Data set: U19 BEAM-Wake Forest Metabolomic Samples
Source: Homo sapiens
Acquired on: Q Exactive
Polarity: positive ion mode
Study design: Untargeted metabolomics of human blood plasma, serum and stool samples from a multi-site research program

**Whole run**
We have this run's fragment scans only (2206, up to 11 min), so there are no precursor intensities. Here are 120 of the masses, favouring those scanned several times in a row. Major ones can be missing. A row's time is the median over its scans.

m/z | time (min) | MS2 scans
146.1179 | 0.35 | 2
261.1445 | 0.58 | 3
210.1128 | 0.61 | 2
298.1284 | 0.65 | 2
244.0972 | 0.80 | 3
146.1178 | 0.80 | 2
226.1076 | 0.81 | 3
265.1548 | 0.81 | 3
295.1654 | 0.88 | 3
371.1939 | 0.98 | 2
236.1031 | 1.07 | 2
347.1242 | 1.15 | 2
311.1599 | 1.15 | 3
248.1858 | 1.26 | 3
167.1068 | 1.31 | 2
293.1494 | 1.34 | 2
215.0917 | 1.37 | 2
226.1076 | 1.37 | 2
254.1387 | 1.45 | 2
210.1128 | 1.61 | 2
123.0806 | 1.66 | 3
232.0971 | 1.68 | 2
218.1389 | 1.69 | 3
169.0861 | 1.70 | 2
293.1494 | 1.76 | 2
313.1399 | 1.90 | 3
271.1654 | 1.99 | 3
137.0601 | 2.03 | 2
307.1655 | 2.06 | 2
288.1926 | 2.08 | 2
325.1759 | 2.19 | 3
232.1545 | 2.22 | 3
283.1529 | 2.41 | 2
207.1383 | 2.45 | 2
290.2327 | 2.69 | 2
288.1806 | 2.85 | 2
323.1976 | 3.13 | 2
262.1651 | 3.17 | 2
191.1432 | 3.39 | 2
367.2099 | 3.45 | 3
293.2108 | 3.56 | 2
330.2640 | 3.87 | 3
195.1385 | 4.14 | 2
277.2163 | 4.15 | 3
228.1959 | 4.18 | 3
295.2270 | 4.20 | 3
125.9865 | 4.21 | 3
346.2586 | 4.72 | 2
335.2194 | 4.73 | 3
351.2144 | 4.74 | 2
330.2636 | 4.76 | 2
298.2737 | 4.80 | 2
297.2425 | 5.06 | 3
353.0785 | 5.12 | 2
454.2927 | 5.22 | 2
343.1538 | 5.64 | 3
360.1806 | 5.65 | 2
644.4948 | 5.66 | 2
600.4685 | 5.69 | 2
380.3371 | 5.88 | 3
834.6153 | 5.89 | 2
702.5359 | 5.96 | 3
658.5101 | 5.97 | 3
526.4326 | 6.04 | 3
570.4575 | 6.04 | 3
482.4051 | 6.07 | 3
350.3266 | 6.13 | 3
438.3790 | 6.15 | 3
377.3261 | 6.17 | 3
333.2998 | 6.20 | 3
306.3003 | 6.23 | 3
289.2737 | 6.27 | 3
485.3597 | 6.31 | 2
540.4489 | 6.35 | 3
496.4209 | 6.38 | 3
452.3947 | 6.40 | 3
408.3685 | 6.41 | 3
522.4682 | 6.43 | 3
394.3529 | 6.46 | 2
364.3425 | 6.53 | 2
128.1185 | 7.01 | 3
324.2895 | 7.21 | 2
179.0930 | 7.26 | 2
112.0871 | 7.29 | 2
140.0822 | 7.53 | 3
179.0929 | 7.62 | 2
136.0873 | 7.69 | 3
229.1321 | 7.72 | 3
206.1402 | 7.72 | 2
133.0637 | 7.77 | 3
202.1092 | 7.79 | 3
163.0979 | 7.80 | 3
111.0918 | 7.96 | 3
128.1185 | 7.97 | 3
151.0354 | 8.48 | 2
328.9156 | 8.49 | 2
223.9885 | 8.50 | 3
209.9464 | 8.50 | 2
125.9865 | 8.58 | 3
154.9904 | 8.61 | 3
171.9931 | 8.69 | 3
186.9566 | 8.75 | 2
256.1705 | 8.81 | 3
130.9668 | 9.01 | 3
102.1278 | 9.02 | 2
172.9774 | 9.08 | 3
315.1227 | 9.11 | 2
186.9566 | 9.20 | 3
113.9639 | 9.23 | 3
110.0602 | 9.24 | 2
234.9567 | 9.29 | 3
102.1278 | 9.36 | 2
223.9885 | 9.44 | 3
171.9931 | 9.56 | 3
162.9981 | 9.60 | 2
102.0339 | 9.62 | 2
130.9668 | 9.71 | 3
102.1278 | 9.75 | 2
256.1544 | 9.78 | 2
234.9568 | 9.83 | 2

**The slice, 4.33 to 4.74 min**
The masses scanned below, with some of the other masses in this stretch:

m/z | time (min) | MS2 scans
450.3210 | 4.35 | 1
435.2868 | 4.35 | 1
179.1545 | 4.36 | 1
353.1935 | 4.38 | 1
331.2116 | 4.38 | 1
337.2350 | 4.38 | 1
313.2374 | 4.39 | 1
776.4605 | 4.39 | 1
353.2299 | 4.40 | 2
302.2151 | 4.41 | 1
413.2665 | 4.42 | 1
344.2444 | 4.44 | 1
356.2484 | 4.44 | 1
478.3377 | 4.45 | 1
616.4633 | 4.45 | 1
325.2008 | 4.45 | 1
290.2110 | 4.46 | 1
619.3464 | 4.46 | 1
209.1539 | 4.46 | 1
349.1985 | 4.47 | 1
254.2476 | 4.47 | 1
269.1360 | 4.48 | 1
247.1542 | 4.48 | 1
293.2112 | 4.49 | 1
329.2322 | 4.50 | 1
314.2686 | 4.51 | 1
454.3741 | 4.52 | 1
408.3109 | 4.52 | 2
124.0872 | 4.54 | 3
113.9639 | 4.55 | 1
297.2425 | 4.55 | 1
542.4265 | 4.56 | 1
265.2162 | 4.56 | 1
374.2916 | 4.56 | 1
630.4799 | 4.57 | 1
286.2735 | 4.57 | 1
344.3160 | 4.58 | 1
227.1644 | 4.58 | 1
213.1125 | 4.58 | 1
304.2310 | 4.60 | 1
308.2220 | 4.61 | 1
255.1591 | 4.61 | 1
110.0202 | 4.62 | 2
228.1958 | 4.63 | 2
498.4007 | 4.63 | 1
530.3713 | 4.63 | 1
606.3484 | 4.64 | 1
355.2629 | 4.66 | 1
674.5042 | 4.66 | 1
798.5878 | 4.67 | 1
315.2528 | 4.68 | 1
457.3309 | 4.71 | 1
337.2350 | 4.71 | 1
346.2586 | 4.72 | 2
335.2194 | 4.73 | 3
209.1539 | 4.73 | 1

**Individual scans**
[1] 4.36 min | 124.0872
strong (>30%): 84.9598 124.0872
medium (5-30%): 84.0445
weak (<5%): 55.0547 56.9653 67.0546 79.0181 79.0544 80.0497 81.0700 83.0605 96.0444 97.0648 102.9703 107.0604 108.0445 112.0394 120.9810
Tentative composition C6H10N3+. This spectrum alone may not be enough to confirm it.

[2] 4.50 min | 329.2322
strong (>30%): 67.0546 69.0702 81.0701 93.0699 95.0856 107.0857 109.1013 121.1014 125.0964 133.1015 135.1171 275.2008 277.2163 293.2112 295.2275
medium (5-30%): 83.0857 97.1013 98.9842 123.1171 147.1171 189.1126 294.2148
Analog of FA 18:2;O; mass difference +31.9898, +O2. That gives C18H32O5 ([M+H]+). The formula is firmer than the structure.
Peak assignments:
m/z 67.0546 C5H7+
m/z 69.0702 C5H9+
m/z 81.0701 C6H9+
m/z 83.0857 C6H11+
m/z 93.0699 C7H9+
m/z 95.0856 C7H11+
m/z 97.1013 C7H13+
m/z 107.0857 C8H11+
m/z 109.1013 C8H13+
m/z 121.1014 C9H13+
m/z 123.1171 C9H15+
m/z 125.0964 C8H13O+
m/z 133.1015 C10H13+
m/z 135.1171 C10H15+ (loss of C8H18O5)
m/z 147.1171 C11H15+
m/z 189.1126 C9H17O4+ (loss of C9H16O)
m/z 275.2008 C18H27O2+ (loss of 3 H2O)
m/z 293.2112 C18H29O3+ (loss of 2 H2O)

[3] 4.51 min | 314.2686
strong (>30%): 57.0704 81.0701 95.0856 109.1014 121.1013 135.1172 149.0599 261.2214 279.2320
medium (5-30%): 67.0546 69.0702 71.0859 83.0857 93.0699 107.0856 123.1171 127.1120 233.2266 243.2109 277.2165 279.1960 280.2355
Ion C18H36NO3+, likely [M+NH4]+ of C18H32O3; structure open.
Peak assignments:
m/z 57.0704 C4H9+
m/z 67.0546 C5H7+
m/z 69.0702 C5H9+
m/z 71.0859 C5H11+
m/z 81.0701 C6H9+
m/z 83.0857 C6H11+
m/z 93.0699 C7H9+
m/z 95.0856 C7H11+
m/z 107.0856 C8H11+
m/z 109.1014 C8H13+
m/z 121.1013 C9H13+
m/z 123.1171 C9H15+ (loss of C9H21NO3)
m/z 127.1120 C8H15O+ (loss of C10H21NO2)
m/z 135.1172 C10H15+
m/z 233.2266 C17H29+
m/z 243.2109 C18H27+
m/z 261.2214 C18H29O+ (loss of 2 H2O + NH3)
m/z 279.2320 C18H31O2+ (loss of H2O + NH3)

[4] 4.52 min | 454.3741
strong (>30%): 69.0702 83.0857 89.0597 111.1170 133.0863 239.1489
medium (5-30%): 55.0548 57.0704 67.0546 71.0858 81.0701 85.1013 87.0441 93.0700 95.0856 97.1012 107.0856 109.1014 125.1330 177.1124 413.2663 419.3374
Ion C23H52NO7+, likely [M+NH4]+ of C23H48O7; structure open.
Peak assignments:
m/z 55.0548 C4H7+
m/z 57.0704 C4H9+
m/z 67.0546 C5H7+
m/z 69.0702 C5H9+
m/z 71.0858 C5H11+
m/z 81.0701 C6H9+
m/z 83.0857 C6H11+
m/z 85.1013 C6H13+
m/z 87.0441 C4H7O2+
m/z 89.0597 C4H9O2+
m/z 93.0700 C7H9+
m/z 95.0856 C7H11+
m/z 97.1012 C7H13+
m/z 107.0856 C8H11+
m/z 109.1014 C8H13+
m/z 111.1170 C8H15+
m/z 125.1330 C9H17+
m/z 133.0863 C6H13O3+
m/z 177.1124 C8H17O4+
m/z 239.1489 C10H23O6+
m/z 419.3374 C23H47O6+ (loss of H2O + NH3)

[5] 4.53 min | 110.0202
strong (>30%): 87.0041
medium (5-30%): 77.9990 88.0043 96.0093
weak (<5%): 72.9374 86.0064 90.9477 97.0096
Likely inorganic or metal-containing ion. This scan alone may not settle the call.

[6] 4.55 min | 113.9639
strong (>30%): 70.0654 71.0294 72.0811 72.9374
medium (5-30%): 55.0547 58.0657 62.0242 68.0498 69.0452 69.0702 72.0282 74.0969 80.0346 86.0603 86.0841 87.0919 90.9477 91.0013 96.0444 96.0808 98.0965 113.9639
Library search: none. No confident formula.

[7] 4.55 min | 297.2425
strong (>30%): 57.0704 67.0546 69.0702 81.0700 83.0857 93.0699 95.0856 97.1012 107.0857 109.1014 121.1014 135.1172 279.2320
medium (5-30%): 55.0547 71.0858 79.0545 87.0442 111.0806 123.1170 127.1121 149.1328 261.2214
Elutes with scan 3, and the two masses fit one molecule, C18H32O3, as [M+NH4]+ there and [M+H]+ here. Going by this scan only: Tentatively the lipid FA 18:1;O2 (C18H34O4, [M+H-H2O]+).
Peak assignments:
m/z 55.0547 C4H7+
m/z 57.0704 C4H9+
m/z 67.0546 C5H7+
m/z 69.0702 C5H9+
m/z 71.0858 C5H11+
m/z 79.0545 C6H7+
m/z 81.0700 C6H9+
m/z 83.0857 C6H11+
m/z 87.0442 C4H7O2+
m/z 93.0699 C7H9+
m/z 95.0856 C7H11+
m/z 97.1012 C7H13+
m/z 107.0857 C8H11+ (loss of C10H22O3)
m/z 109.1014 C8H13+ (loss of C10H20O3)
m/z 111.0806 C7H11O+ (loss of C11H22O2)
m/z 121.1014 C9H13+ (loss of C9H20O3)
m/z 123.1170 C9H15+ (loss of C9H18O3)
m/z 127.1121 C8H15O+ (loss of C10H18O2)
m/z 135.1172 C10H15+ (loss of C8H18O3)
m/z 149.1328 C11H17+ (loss of C7H16O3)
m/z 261.2214 C18H29O+ (loss of 2 H2O)
m/z 279.2320 C18H31O2+ (loss of H2O)

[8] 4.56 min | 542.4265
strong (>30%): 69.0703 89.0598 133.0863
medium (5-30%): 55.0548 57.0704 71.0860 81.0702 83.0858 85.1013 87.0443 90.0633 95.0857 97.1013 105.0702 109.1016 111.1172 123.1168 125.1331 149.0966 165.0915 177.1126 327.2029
Ion C27H60NO9+, likely [M+NH4]+ of C27H56O9; structure open.
Structure candidates for C27H56O9 [M+NH4]+, most likely first:
CCCCCCCCCCCC(O)COCCOCCOCCOCCOCCOCCOCCO (in silico) 0.09
CCCCCCCCCCCCOCOCCOCCOCCOCCOCCOCCOCCO 0.05
other 0.86
Peak assignments:
m/z 55.0548 C4H7+
m/z 57.0704 C4H9+
m/z 69.0703 C5H9+
m/z 71.0860 C5H11+
m/z 81.0702 C6H9+
m/z 83.0858 C6H11+
m/z 85.1013 C6H13+
m/z 87.0443 C4H7O2+
m/z 89.0598 C4H9O2+
m/z 95.0857 C7H11+
m/z 97.1013 C7H13+
m/z 105.0702 C8H9+
m/z 109.1016 C8H13+
m/z 111.1172 C8H15+
m/z 123.1168 C9H15+
m/z 125.1331 C9H17+
m/z 133.0863 C6H13O3+
m/z 149.0966 C10H13O+
m/z 165.0915 C10H13O2+
m/z 177.1126 C8H17O4+
m/z 327.2029 C14H31O8+

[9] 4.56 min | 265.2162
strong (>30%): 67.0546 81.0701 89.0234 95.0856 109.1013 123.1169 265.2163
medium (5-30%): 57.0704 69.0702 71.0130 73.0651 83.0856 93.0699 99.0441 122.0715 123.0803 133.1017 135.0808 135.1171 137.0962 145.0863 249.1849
Composition C17H29O2+; not identified further.
Peak assignments:
m/z 57.0704 C4H9+
m/z 67.0546 C5H7+ (loss of C12H22O2)
m/z 69.0702 C5H9+ (loss of C12H20O2)
m/z 71.0130 C3H3O2+ (loss of C14H26)
m/z 73.0651 C4H9O+ (loss of C13H20O)
m/z 81.0701 C6H9+ (loss of C11H20O2)
m/z 83.0856 C6H11+ (loss of C11H18O2)
m/z 93.0699 C7H9+ (loss of C10H20O2)
m/z 95.0856 C7H11+ (loss of C10H18O2)
m/z 99.0441 C5H7O2+ (loss of C12H22)
m/z 109.1013 C8H13+ (loss of C9H16O2)
m/z 123.0803 C8H11O+ (loss of C9H18O)
m/z 123.1169 C9H15+ (loss of C8H14O2)
m/z 133.1017 C10H13+ (loss of C7H16O2)
m/z 135.0808 C9H11O+ (loss of C8H18O)
m/z 135.1171 C10H15+ (loss of C7H14O2)
m/z 137.0962 C9H13O+ (loss of C8H16O)
m/z 249.1849 C16H25O2+ (loss of CH4)
m/z 265.2163 precursor

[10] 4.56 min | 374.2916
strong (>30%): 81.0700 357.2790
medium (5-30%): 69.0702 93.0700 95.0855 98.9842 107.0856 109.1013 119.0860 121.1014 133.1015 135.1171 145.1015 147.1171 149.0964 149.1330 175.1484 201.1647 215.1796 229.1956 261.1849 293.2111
Tentative composition C20H40NO5+.
Peak assignments:
m/z 69.0702 C5H9+
m/z 81.0700 C6H9+
m/z 93.0700 C7H9+
m/z 95.0855 C7H11+
m/z 107.0856 C8H11+
m/z 109.1013 C8H13+
m/z 119.0860 C9H11+
m/z 121.1014 C9H13+
m/z 133.1015 C10H13+
m/z 135.1171 C10H15+
m/z 145.1015 C11H13+
m/z 147.1171 C11H15+
m/z 149.0964 C10H13O+
m/z 149.1330 C11H17+
m/z 175.1484 C13H19+
m/z 201.1647 C15H21+
m/z 229.1956 C17H25+
m/z 261.1849 C17H25O2+
m/z 293.2111 C18H29O3+

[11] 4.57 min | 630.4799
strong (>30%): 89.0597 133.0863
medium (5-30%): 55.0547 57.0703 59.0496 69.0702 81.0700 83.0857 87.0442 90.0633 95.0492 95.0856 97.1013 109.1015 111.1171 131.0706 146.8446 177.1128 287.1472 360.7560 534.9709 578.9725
Ion C31H68NO11+, likely [M+NH4]+ of C31H64O11; structure open.
Structure candidates for C31H64O11 [M+NH4]+, most likely first:
CCCCCCCCCCCC(O)COCCOCCOCCOCCOCCOCCOCCOCCOCCO (in silico) 0.07
CCCCCCCCCCCOCCOCCOCCOCCOCCOCCOCCOCCOCCOCCO 0.03
other 0.90
Peak assignments:
m/z 55.0547 C4H7+
m/z 57.0703 C4H9+
m/z 59.0496 C3H7O+
m/z 69.0702 C5H9+
m/z 81.0700 C6H9+
m/z 83.0857 C6H11+
m/z 87.0442 C4H7O2+
m/z 89.0597 C4H9O2+
m/z 95.0492 C6H7O+
m/z 95.0856 C7H11+
m/z 97.1013 C7H13+
m/z 109.1015 C8H13+
m/z 111.1171 C8H15+
m/z 131.0706 C6H11O3+
m/z 133.0863 C6H13O3+
m/z 177.1128 C8H17O4+

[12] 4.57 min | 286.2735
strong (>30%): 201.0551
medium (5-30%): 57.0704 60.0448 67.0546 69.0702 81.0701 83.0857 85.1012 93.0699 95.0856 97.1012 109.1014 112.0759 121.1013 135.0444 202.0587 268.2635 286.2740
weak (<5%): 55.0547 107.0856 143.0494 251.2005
Ion C17H36NO2+, likely [M+H]+ of C17H35NO2; structure open.

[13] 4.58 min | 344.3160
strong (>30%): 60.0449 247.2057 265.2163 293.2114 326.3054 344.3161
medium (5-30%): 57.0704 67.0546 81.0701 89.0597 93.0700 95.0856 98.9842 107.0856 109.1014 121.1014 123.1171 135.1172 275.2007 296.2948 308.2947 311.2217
Ion C20H42NO3+, likely [M+H]+ of C20H41NO3; structure open.
Peak assignments:
m/z 57.0704 C4H9+
m/z 60.0449 C2H6NO+
m/z 67.0546 C5H7+
m/z 81.0701 C6H9+
m/z 93.0700 C7H9+
m/z 95.0856 C7H11+
m/z 107.0856 C8H11+
m/z 109.1014 C8H13+
m/z 121.1014 C9H13+
m/z 123.1171 C9H15+
m/z 135.1172 C10H15+
m/z 296.2948 C19H38NO+ (loss of CH4O2)
m/z 308.2947 C20H38NO+ (loss of 2 H2O)
m/z 326.3054 C20H40NO2+ (loss of H2O)
m/z 344.3161 precursor

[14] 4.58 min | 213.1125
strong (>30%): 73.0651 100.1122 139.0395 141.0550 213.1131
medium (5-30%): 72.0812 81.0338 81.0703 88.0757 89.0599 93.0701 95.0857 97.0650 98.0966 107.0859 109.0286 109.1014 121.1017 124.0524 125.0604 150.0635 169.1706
Ion C11H17O4+, likely [M+H]+ of C11H16O4; structure open.
Peak assignments:
m/z 73.0651 C4H9O+ (loss of C7H8O3)
m/z 81.0338 C5H5O+ (loss of C6H12O3)
m/z 81.0703 C6H9+ (loss of C5H8O4)
m/z 89.0599 C4H9O2+ (loss of C7H8O2)
m/z 93.0701 C7H9+ (loss of C4H8O4)
m/z 95.0857 C7H11+ (loss of C4H6O4)
m/z 97.0650 C6H9O+ (loss of C5H8O3)
m/z 107.0859 C8H11+ (loss of C3H6O4)
m/z 109.0286 C6H5O2+ (loss of C5H12O2)
m/z 109.1014 C8H13+ (loss of C3H4O4)
m/z 121.1017 C9H13+ (loss of C2H4O4)
m/z 124.0524 C7H8O2+•
m/z 125.0604 C7H9O2+ (loss of C4H8O2)
m/z 139.0395 C7H7O3+ (loss of C4H10O)
m/z 141.0550 C7H9O3+ (loss of C4H8O)
m/z 213.1131 precursor

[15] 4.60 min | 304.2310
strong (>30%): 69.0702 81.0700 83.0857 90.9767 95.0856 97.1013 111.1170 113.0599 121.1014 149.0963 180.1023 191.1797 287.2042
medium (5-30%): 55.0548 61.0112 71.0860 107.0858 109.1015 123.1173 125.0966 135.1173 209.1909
Tentative composition C16H34NO2S+. This scan alone may not settle the call.
Peak assignments:
m/z 55.0548 C4H7+
m/z 61.0112 C2H5S+
m/z 69.0702 C5H9+
m/z 71.0860 C5H11+
m/z 81.0700 C6H9+
m/z 83.0857 C6H11+
m/z 95.0856 C7H11+
m/z 97.1013 C7H13+
m/z 107.0858 C8H11+
m/z 109.1015 C8H13+
m/z 111.1170 C8H15+ (loss of C8H19NO2S)
m/z 113.0599 C6H9O2+
m/z 121.1014 C9H13+
m/z 123.1173 C9H15+
m/z 125.0966 C8H13O+
m/z 135.1173 C10H15+
m/z 149.0963 C10H13O+
m/z 191.1797 C14H23+
m/z 209.1909 C14H25O+
m/z 287.2042 C16H31O2S+ (loss of NH3)

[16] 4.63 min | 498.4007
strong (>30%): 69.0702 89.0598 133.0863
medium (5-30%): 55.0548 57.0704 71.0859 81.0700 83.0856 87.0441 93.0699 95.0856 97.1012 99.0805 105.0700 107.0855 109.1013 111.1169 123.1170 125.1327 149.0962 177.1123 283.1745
Ion C25H56NO8+, likely [M+NH4]+ of C25H52O8; structure open.
Structure candidates for C25H52O8 [M+NH4]+, most likely first:
CCCCCCCCCCCC(O)COCCOCCOCCOCCOCCOCCO (in silico) 0.10
CCCCCCCCCCCOCCOCCOCCOCCOCCOCCOCCO 0.04
other 0.86
Peak assignments:
m/z 55.0548 C4H7+
m/z 57.0704 C4H9+
m/z 69.0702 C5H9+
m/z 71.0859 C5H11+
m/z 81.0700 C6H9+
m/z 83.0856 C6H11+
m/z 87.0441 C4H7O2+
m/z 89.0598 C4H9O2+
m/z 93.0699 C7H9+
m/z 95.0856 C7H11+
m/z 97.1012 C7H13+
m/z 99.0805 C6H11O+
m/z 105.0700 C8H9+
m/z 107.0855 C8H11+
m/z 109.1013 C8H13+
m/z 111.1169 C8H15+
m/z 123.1170 C9H15+
m/z 125.1327 C9H17+
m/z 133.0863 C6H13O3+
m/z 149.0962 C10H13O+
m/z 177.1123 C8H17O4+

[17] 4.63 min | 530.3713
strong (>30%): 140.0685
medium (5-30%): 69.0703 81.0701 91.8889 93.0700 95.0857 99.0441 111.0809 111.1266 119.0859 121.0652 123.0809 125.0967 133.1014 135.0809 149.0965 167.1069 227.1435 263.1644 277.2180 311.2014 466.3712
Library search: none. No confident formula. Low-mass fragments fit 167.1069 C10H15O2+, 149.0965 C10H13O+, 135.0809 C9H11O+, 133.1014 C10H13+, 125.0967 C8H13O+, 123.0809 C8H11O+, 121.0652 C8H9O+, 119.0859 C9H11+, 111.0809 C7H11O+, 99.0441 C5H7O2+, 95.0857 C7H11+, 93.0700 C7H9+, 81.0701 C6H9+, 69.0703 C5H9+.

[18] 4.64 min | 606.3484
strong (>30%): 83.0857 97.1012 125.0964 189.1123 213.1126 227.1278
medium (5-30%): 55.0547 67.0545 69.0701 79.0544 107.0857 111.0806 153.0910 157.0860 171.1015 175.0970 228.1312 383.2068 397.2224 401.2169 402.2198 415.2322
Tentative composition C29H52NO12+.
Peak assignments:
m/z 55.0547 C4H7+
m/z 67.0545 C5H7+
m/z 69.0701 C5H9+
m/z 79.0544 C6H7+
m/z 83.0857 C6H11+
m/z 97.1012 C7H13+
m/z 107.0857 C8H11+
m/z 111.0806 C7H11O+
m/z 125.0964 C8H13O+
m/z 153.0910 C9H13O2+
m/z 157.0860 C8H13O3+
m/z 171.1015 C9H15O3+
m/z 175.0970 C8H15O4+
m/z 189.1123 C9H17O4+
m/z 213.1126 C11H17O4+
m/z 227.1278 C12H19O4+
m/z 383.2068 C20H31O7+
m/z 397.2224 C21H33O7+
m/z 401.2169 C20H33O8+
m/z 415.2322 C21H35O8+ (loss of C8H17NO4)

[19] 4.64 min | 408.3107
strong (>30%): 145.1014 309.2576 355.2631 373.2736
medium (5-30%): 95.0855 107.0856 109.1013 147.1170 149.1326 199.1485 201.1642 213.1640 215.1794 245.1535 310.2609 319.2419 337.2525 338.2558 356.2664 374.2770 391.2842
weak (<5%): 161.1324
C24H38O4, [M+NH4]+: 12-Ketolithocholic acid or an isomer (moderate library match). CC12CCC(O)CC1CCC1C2CC(=O)C2(C)C(C(C)CCC(=O)O)CCC12.
Peak assignments:
m/z 95.0855 C7H11+
m/z 107.0856 C8H11+
m/z 109.1013 C8H13+
m/z 145.1014 C11H13+
m/z 147.1170 C11H15+
m/z 149.1326 C11H17+
m/z 161.1324 C12H17+
m/z 199.1485 C15H19+
m/z 201.1642 C15H21+
m/z 213.1640 C16H21+
m/z 215.1794 C16H23+ (loss of C8H19NO4)
m/z 309.2576 C23H33+
m/z 337.2525 C24H33O+
m/z 355.2631 C24H35O2+ (loss of 2 H2O + NH3)
m/z 373.2736 C24H37O3+ (loss of H2O + NH3)
m/z 391.2842 C24H39O4+ (loss of NH3)

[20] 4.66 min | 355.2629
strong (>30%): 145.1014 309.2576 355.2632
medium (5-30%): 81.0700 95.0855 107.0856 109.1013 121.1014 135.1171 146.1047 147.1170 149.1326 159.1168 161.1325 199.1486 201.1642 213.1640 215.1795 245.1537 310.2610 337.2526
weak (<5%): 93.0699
Composition C24H35O2+; not identified further.
Peak assignments:
m/z 81.0700 C6H9+
m/z 93.0699 C7H9+
m/z 95.0855 C7H11+
m/z 107.0856 C8H11+
m/z 109.1013 C8H13+
m/z 121.1014 C9H13+
m/z 135.1171 C10H15+
m/z 145.1014 C11H13+
m/z 147.1170 C11H15+
m/z 149.1326 C11H17+
m/z 159.1168 C12H15+ (loss of C12H20O2)
m/z 161.1325 C12H17+ (loss of C12H18O2)
m/z 199.1486 C15H19+ (loss of C9H16O2)
m/z 201.1642 C15H21+ (loss of C9H14O2)
m/z 213.1640 C16H21+ (loss of C8H14O2)
m/z 215.1795 C16H23+ (loss of C8H12O2)
m/z 245.1537 C16H21O2+ (loss of C8H14)
m/z 309.2576 C23H33+ (loss of CH2O2)
m/z 337.2526 C24H33O+ (loss of H2O)
m/z 355.2632 precursor

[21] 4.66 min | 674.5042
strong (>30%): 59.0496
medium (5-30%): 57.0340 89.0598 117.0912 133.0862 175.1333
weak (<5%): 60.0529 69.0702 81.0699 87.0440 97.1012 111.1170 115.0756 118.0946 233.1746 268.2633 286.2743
PPG (11), CC(O)COC(C)COC(C)COC(C)COC(C)COC(C)COC(C)COC(C)COC(C)COC(C)COC(C)CO; C33H68O12, [M+NH4]+. No standard was run.
Structure candidates for C33H68O12 [M+NH4]+, most likely first:
PPG (11), CC(O)COC(C)COC(C)COC(C)COC(C)COC(C)COC(C)COC(C)COC(C)COC(C)COC(C)CO 0.92
other 0.08
Peak assignments:
m/z 57.0340 C3H5O+
m/z 59.0496 C3H7O+
m/z 69.0702 C5H9+
m/z 89.0598 C4H9O2+ from *COC(C)CO
m/z 115.0756 C6H11O2+
m/z 117.0912 C6H13O2+
m/z 133.0862 C6H13O3+
m/z 175.1333 C9H19O3+

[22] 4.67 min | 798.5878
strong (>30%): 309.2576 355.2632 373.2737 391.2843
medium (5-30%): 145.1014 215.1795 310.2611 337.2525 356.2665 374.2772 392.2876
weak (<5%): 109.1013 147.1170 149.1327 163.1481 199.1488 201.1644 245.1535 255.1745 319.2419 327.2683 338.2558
[2M+NH4]+ of C24H38O4; probably 12-Ketolithocholic acid, CC(CCC(=O)O)C1CCC2C3CCC4CC(O)CCC4(C)C3CC(=O)C12C or a near isomer. This ion alone may not settle the call.
Peak assignments:
m/z 145.1014 C11H13+
m/z 149.1327 C11H17+
m/z 215.1795 C16H23+
m/z 309.2576 C23H33+
m/z 319.2419 C24H31+
m/z 337.2525 C24H33O+
m/z 355.2632 C24H35O2+
m/z 373.2737 C24H37O3+
m/z 391.2843 C24H39O4+

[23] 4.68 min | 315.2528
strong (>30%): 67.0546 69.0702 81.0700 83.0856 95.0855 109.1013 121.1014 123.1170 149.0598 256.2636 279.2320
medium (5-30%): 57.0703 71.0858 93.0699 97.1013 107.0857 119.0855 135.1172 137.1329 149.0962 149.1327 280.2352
Tentatively the lipid FA 18:1;O2 (C18H34O4, [M+H]+).
Peak assignments:
m/z 57.0703 C4H9+
m/z 67.0546 C5H7+
m/z 69.0702 C5H9+
m/z 71.0858 C5H11+
m/z 81.0700 C6H9+
m/z 83.0856 C6H11+
m/z 93.0699 C7H9+
m/z 95.0855 C7H11+
m/z 97.1013 C7H13+
m/z 107.0857 C8H11+
m/z 109.1013 C8H13+
m/z 119.0855 C9H11+
m/z 121.1014 C9H13+
m/z 123.1170 C9H15+ (loss of C9H20O4)
m/z 135.1172 C10H15+
m/z 137.1329 C10H17+ (loss of C8H18O4)
m/z 149.0962 C10H13O+
m/z 149.1327 C11H17+
m/z 279.2320 C18H31O2+ (loss of 2 H2O)

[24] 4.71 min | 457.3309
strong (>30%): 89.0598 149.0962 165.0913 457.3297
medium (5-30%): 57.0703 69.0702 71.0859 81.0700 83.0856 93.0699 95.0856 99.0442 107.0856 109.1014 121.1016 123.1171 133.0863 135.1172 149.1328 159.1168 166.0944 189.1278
Ion C29H45O4+, likely [M+H]+ of C29H44O4; structure open.
Structure candidates for C29H44O4 [M+H]+, most likely first:
CC(=CCCC(C)=CCCC1(C)CCc2c(C)c(O)c(C)c(C)c2O1)CCC=C(CO)CO 0.38
other 0.62
Peak assignments:
m/z 57.0703 C4H9+
m/z 69.0702 C5H9+
m/z 71.0859 C5H11+
m/z 81.0700 C6H9+
m/z 83.0856 C6H11+
m/z 93.0699 C7H9+
m/z 95.0856 C7H11+
m/z 99.0442 C5H7O2+
m/z 107.0856 C8H11+
m/z 109.1014 C8H13+
m/z 121.1016 C9H13+
m/z 123.1171 C9H15+
m/z 135.1172 C10H15+
m/z 149.0962 C10H13O+
m/z 149.1328 C11H17+
m/z 159.1168 C12H15+
m/z 165.0913 C10H13O2+
m/z 189.1278 C13H17O+
m/z 457.3297 precursor

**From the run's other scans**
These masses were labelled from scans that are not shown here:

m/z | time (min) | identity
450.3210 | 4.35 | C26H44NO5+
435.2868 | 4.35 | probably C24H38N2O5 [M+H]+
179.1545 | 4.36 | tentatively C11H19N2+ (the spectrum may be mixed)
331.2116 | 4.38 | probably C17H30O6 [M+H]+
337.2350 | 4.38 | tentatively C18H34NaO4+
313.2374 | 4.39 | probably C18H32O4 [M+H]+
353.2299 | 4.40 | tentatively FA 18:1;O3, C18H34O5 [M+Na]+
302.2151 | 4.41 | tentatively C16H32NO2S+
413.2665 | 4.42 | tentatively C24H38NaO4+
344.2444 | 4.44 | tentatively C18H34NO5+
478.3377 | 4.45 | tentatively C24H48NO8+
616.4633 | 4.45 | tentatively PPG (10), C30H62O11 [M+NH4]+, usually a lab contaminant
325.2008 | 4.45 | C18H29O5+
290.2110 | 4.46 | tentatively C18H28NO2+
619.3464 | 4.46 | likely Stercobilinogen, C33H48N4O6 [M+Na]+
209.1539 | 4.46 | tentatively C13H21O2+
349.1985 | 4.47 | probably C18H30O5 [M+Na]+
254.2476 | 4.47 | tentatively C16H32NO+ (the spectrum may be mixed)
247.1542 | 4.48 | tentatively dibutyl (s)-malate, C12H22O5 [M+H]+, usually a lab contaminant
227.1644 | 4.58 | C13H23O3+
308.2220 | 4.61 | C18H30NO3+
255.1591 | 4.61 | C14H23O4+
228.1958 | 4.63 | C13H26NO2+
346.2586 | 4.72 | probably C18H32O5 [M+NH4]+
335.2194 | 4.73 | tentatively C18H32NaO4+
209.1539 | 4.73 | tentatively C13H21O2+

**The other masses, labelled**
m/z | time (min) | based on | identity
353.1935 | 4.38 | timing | probably [M+Na]+ of the molecule that gives 331.2116 (C17H30O6)
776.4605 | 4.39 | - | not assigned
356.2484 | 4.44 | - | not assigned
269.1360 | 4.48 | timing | probably [M+Na]+ of the molecule that gives 247.1542 (tentatively dibutyl (s)-malate), usually a lab contaminant
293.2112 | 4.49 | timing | probably [M+H-2H2O]+ of the molecule that gives 329.2322 (C18H32O5)
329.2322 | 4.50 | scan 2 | probably C18H32O5 [M+H]+
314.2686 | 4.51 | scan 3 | probably C18H32O3 [M+NH4]+
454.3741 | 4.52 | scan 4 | probably C23H48O7 [M+NH4]+
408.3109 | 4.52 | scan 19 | tentatively 12-Ketolithocholic acid or an isomer, C24H38O4 [M+NH4]+
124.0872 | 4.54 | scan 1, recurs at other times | tentatively C6H10N3+ (perhaps background, or a peak's tail)
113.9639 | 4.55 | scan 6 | not assigned
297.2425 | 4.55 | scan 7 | tentatively FA 18:1;O2, C18H34O4 [M+H-H2O]+
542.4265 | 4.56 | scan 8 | probably C27H56O9 [M+NH4]+
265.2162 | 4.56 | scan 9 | C17H29O2+
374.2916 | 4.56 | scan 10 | tentatively C20H40NO5+
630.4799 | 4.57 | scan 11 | probably C31H64O11 [M+NH4]+
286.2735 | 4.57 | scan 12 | probably C17H35NO2 [M+H]+
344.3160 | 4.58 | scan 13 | probably C20H41NO3 [M+H]+
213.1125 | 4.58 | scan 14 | probably C11H16O4 [M+H]+
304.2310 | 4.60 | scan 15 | tentatively C16H34NO2S+
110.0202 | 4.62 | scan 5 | probably an inorganic or metal-containing ion
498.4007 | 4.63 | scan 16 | probably C25H52O8 [M+NH4]+
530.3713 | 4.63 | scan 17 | not assigned
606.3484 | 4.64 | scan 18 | tentatively C29H52NO12+
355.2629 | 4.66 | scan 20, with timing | probably [M+H-2H2O]+ of the molecule that gives 798.5878 (likely 12-Ketolithocholic acid or an isomer)
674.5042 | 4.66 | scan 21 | PPG (11), C33H68O12 [M+NH4]+, usually a lab contaminant
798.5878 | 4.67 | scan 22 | likely 12-Ketolithocholic acid or an isomer, C24H38O4 [2M+NH4]+
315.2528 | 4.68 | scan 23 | tentatively FA 18:1;O2, C18H34O4 [M+H]+
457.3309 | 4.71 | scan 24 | probably C29H44O4 [M+H]+
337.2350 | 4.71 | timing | probably [M+Na]+ of the molecule that gives 315.2528 (tentatively FA 18:1;O2)

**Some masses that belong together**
- At 4.38 min, 2 masses probably come from one molecule, C17H30O6: 331.2116 [M+H]+ and 353.1935 [M+Na]+.
- At 4.48 min, 2 masses probably come from one molecule, tentatively dibutyl (s)-malate (C12H22O5), usually a lab contaminant: 247.1542 [M+H]+ and 269.1360 [M+Na]+.
- At 4.50 min, 2 masses probably come from one molecule, C18H32O5: 329.2322 [M+H]+ and 293.2112 [M+H-2H2O]+.
- At 4.67 min, 2 masses probably come from one molecule, likely 12-Ketolithocholic acid or an isomer (C24H38O4): 798.5878 [2M+NH4]+ and 355.2629 [M+H-2H2O]+.
- At 4.68 min, 2 masses probably come from one molecule, tentatively FA 18:1;O2 (C18H34O4): 315.2528 [M+H]+ and 337.2350 [M+Na]+.